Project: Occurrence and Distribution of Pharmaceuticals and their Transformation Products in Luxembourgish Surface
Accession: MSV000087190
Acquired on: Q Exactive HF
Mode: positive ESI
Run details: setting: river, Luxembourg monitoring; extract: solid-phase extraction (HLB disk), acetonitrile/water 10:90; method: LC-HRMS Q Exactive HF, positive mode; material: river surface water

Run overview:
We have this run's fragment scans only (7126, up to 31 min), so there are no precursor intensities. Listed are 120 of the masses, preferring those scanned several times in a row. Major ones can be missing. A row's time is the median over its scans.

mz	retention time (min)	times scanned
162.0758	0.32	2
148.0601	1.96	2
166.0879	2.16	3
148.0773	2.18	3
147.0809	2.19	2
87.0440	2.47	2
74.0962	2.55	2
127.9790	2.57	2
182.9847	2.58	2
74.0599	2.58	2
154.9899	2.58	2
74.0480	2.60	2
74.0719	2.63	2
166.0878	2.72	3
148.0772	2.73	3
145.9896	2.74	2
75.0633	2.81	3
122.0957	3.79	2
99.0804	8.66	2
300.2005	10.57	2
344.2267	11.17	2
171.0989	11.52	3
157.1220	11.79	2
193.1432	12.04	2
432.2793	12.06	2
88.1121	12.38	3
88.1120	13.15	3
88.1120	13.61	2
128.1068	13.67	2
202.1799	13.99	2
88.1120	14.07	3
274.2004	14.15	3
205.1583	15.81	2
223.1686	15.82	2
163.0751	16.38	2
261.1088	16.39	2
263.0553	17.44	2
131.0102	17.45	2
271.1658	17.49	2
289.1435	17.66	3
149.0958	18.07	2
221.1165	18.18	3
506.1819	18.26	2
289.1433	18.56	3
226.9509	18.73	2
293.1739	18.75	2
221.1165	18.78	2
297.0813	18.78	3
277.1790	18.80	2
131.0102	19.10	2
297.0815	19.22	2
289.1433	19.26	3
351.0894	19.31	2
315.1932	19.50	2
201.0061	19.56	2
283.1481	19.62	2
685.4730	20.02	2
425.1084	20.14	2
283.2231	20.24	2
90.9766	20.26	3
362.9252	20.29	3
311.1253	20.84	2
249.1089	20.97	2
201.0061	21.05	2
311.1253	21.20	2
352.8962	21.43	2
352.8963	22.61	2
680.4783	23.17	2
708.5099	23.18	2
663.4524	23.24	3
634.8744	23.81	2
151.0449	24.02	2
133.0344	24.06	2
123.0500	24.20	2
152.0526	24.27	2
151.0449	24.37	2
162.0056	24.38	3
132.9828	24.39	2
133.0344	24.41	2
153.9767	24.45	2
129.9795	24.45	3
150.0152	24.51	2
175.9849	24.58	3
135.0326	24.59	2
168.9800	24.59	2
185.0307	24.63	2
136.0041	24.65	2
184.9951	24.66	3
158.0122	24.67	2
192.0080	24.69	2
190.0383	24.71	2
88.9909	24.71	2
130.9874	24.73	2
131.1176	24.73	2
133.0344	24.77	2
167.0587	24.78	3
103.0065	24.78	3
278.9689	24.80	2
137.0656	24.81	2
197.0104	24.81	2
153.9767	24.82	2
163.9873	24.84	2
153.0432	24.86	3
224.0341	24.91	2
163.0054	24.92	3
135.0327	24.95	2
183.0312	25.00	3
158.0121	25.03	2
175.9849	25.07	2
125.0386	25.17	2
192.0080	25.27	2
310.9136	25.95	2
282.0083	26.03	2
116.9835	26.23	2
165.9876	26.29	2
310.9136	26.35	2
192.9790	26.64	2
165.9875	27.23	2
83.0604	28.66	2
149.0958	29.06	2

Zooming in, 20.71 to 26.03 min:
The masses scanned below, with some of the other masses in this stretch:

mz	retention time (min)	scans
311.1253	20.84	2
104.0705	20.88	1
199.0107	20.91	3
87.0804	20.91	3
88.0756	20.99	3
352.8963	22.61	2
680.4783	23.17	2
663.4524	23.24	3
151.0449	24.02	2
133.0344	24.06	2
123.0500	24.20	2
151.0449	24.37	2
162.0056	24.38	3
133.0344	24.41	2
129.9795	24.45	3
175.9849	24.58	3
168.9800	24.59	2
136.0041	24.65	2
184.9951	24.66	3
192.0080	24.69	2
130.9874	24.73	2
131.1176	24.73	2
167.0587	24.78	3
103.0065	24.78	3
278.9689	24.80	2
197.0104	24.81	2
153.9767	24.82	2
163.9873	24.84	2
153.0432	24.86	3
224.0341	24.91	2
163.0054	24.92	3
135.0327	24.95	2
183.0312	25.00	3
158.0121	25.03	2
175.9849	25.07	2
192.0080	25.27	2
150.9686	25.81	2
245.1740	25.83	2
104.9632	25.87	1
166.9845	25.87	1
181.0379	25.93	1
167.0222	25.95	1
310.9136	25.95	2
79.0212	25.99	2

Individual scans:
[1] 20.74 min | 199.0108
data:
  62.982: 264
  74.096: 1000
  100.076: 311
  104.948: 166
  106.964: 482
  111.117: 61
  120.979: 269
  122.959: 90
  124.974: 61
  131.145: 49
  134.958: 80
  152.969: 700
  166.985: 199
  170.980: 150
Reads as inorganic or metal-containing ion.

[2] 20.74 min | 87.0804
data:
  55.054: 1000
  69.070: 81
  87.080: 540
Ion C5H11O+, likely [M+H]+ of C5H10O; structure open. Class: Organooxygen compounds.
Structure candidates for C5H10O [M+H]+, most likely first: Pentanal, CCCCC=O, p=0.06; 2-Pentanone, CCCC(C)=O, p=0.05; Isovaleraldehyde, CC(C)CC=O, p=0.05; not listed, p=0.84
Fragment ions: 87.080: C5H11O+ precursor; 69.070: C5H9+ (H2O lost); 55.054: C4H7+ (CH4O lost)

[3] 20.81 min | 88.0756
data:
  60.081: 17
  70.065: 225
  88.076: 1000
Ion C4H10NO+, likely [M+H]+ of C4H9NO; structure open.
Structure candidates for C4H9NO [M+H]+, most likely first: Isobutyramide, CC(C)C(N)=O, p=0.14; 2-(1-Aziridinyl)ethanol, OCCN1CC1, p=0.05; pyrrolidin-3-ol, OC1CCNC1, p=0.03; not listed, p=0.78
Fragment ions: 88.076: C4H10NO+ precursor; 70.065: C4H8N+ (H2O lost); 60.081: C3H10N+ (CO lost)

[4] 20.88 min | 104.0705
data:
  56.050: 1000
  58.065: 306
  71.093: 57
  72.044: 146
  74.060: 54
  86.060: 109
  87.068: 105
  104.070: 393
Composition C4H10NO2+; not identified further.
Fragment ions: 104.070: C4H10NO2+ precursor; 86.060: C4H8NO+ (H2O lost); 74.060: C3H8NO+ (CH2O lost); 72.044: C3H6NO+ (CH4O lost); 58.065: C3H8N+ (CH2O2 lost); 56.050: C3H6N+ (CH4O2 lost)

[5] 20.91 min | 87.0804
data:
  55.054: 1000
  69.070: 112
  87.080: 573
Ion C5H11O+, likely [M+H]+ of C5H10O; structure open.
Structure candidates for C5H10O [M+H]+, most likely first: Pentanal, CCCCC=O, p=0.06; 2-Pentanone, CCCC(C)=O, p=0.05; Isovaleraldehyde, CC(C)CC=O, p=0.05; not listed, p=0.84
Fragment ions: 87.080: C5H11O+ precursor; 69.070: C5H9+ (H2O lost); 55.054: C4H7+ (CH4O lost)

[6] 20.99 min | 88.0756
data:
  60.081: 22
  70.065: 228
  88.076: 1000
Ion C4H10NO+, likely [M+H]+ of C4H9NO; structure open.
Structure candidates for C4H9NO [M+H]+, most likely first: Morpholine, C1COCCN1, p=0.33; 2-(1-Aziridinyl)ethanol, OCCN1CC1, p=0.06; not listed, p=0.61
Fragment ions: 88.076: C4H10NO+ precursor; 70.065: C4H8N+ (H2O lost); 60.081: C3H10N+ (CO lost)

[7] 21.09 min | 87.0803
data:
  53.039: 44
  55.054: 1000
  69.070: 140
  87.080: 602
Ion C5H11O+, likely [M+H]+ of C5H10O; structure open. Class: Organooxygen compounds.
Structure candidates for C5H10O [M+H]+, most likely first: Pentanal, CCCCC=O, p=0.06; 2-Pentanone, CCCC(C)=O, p=0.05; Isovaleraldehyde, CC(C)CC=O, p=0.05; not listed, p=0.84
Fragment ions: 87.080: C5H11O+ precursor; 69.070: C5H9+ (H2O lost); 55.054: C4H7+ (CH4O lost); 53.039: C4H5+

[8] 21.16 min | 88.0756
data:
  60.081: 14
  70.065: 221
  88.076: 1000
Ion C4H10NO+, likely [M+H]+ of C4H9NO; structure open.
Structure candidates for C4H9NO [M+H]+, most likely first: Isobutyramide, CC(C)C(N)=O, p=0.14; 2-(1-Aziridinyl)ethanol, OCCN1CC1, p=0.05; pyrrolidin-3-ol, OC1CCNC1, p=0.03; not listed, p=0.78
Fragment ions: 88.076: C4H10NO+ precursor; 70.065: C4H8N+ (H2O lost); 60.081: C3H10N+ (CO lost)

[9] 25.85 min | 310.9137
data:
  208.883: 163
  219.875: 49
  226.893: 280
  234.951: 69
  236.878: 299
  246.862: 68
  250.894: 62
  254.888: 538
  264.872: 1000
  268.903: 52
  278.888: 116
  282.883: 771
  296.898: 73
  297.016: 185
Reads as inorganic or metal-containing ion.

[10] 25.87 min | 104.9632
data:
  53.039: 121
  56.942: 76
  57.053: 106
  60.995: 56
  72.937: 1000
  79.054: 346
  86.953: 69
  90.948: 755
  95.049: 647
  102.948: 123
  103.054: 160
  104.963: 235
Reads as iron adduct ion (FeCH5O2+).

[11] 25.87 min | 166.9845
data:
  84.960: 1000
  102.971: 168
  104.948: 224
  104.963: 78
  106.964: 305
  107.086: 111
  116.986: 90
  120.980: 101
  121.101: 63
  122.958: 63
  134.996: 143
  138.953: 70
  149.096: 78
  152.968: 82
Reads as inorganic or metal-containing ion. A better scan would help confirm this.

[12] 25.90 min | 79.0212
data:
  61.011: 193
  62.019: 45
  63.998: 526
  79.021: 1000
C2H6OS, seen as [M+H]+; assigned to Dimethyl sulfoxide, C[S+](C)[O-].
Structure candidates for C2H6OS [M+H]+, most likely first: Dimethyl sulfoxide, C[S+](C)[O-], p=0.90; not listed, p=0.10
Fragment ions: 79.021: C2H7OS+ precursor; 61.011: C2H5S+ (H2O lost)

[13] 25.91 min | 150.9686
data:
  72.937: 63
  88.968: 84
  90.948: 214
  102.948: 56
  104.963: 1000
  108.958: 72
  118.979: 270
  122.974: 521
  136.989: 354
Reads as inorganic or metal-containing ion.

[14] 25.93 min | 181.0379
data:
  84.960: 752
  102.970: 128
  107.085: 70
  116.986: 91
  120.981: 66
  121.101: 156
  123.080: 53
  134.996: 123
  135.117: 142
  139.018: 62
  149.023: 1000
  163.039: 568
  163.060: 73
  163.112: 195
Reads as calcium adduct ion (CaC4H13O5+).

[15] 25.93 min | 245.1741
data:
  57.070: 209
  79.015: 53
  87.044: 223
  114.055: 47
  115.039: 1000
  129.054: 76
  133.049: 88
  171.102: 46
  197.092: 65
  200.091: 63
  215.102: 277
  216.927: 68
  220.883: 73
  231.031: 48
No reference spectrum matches. Formula candidates: C13H25O4+, score 0.20. By mass alone: 115.039 C5H7O3+, 87.044 C4H7O2+, 57.070 C4H9+.

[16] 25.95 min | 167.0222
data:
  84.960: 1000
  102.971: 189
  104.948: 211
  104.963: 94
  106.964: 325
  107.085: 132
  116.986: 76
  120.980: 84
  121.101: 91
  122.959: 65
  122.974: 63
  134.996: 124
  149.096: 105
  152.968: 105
Reads as inorganic or metal-containing ion.

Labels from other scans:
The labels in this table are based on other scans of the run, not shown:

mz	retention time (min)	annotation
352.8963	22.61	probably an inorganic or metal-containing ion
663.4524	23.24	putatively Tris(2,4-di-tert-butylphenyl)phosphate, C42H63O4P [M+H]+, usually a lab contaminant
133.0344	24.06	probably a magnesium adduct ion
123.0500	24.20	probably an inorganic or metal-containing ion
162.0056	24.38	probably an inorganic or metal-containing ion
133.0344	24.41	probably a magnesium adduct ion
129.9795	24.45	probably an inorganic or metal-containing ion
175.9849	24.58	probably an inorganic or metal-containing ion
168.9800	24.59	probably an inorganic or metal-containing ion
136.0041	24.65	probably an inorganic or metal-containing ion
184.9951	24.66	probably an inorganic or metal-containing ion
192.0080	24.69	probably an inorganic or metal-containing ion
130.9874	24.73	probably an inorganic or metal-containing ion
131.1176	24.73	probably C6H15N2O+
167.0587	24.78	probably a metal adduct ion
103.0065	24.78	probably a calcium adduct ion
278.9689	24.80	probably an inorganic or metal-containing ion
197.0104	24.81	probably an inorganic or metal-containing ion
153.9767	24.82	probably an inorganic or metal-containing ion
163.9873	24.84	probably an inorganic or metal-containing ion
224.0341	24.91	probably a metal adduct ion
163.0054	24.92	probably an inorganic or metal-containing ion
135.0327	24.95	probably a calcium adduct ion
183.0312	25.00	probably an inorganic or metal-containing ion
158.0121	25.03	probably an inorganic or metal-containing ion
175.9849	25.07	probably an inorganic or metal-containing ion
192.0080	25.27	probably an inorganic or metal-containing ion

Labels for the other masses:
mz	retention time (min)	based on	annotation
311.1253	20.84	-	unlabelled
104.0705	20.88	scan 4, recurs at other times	C4H10NO2+ (perhaps background, or a peak's tail)
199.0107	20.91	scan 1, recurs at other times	probably an inorganic or metal-containing ion (perhaps background, or a peak's tail)
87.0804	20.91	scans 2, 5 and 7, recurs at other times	probably C5H10O [M+H]+ (perhaps background, or a peak's tail)
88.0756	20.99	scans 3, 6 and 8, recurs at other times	probably C4H9NO [M+H]+ (perhaps background, or a peak's tail)
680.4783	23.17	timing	probably [M+NH4]+ of the molecule that gives 663.4524 (putatively Tris(2,4-di-tert-butylphenyl)phosphate), usually a lab contaminant
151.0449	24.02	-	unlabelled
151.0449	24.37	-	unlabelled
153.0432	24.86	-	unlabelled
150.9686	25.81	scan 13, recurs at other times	probably an inorganic or metal-containing ion (perhaps background, or a peak's tail)
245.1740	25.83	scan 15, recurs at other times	unlabelled (perhaps background, or a peak's tail)
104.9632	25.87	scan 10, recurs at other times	probably an iron adduct ion (perhaps background, or a peak's tail)
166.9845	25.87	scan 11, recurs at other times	probably an inorganic or metal-containing ion (perhaps background, or a peak's tail)
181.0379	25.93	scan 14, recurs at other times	probably a calcium adduct ion (perhaps background, or a peak's tail)
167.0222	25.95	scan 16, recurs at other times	probably an inorganic or metal-containing ion (perhaps background, or a peak's tail)
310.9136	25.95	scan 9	probably an inorganic or metal-containing ion
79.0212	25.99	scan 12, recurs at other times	Dimethyl sulfoxide, C2H6OS [M+H]+, usually a lab contaminant (perhaps background, or a peak's tail)

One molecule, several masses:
- At 23.24 min, 2 masses probably come from one molecule, putatively Tris(2,4-di-tert-butylphenyl)phosphate (C42H63O4P), usually a lab contaminant: 663.4524 [M+H]+ and 680.4783 [M+NH4]+.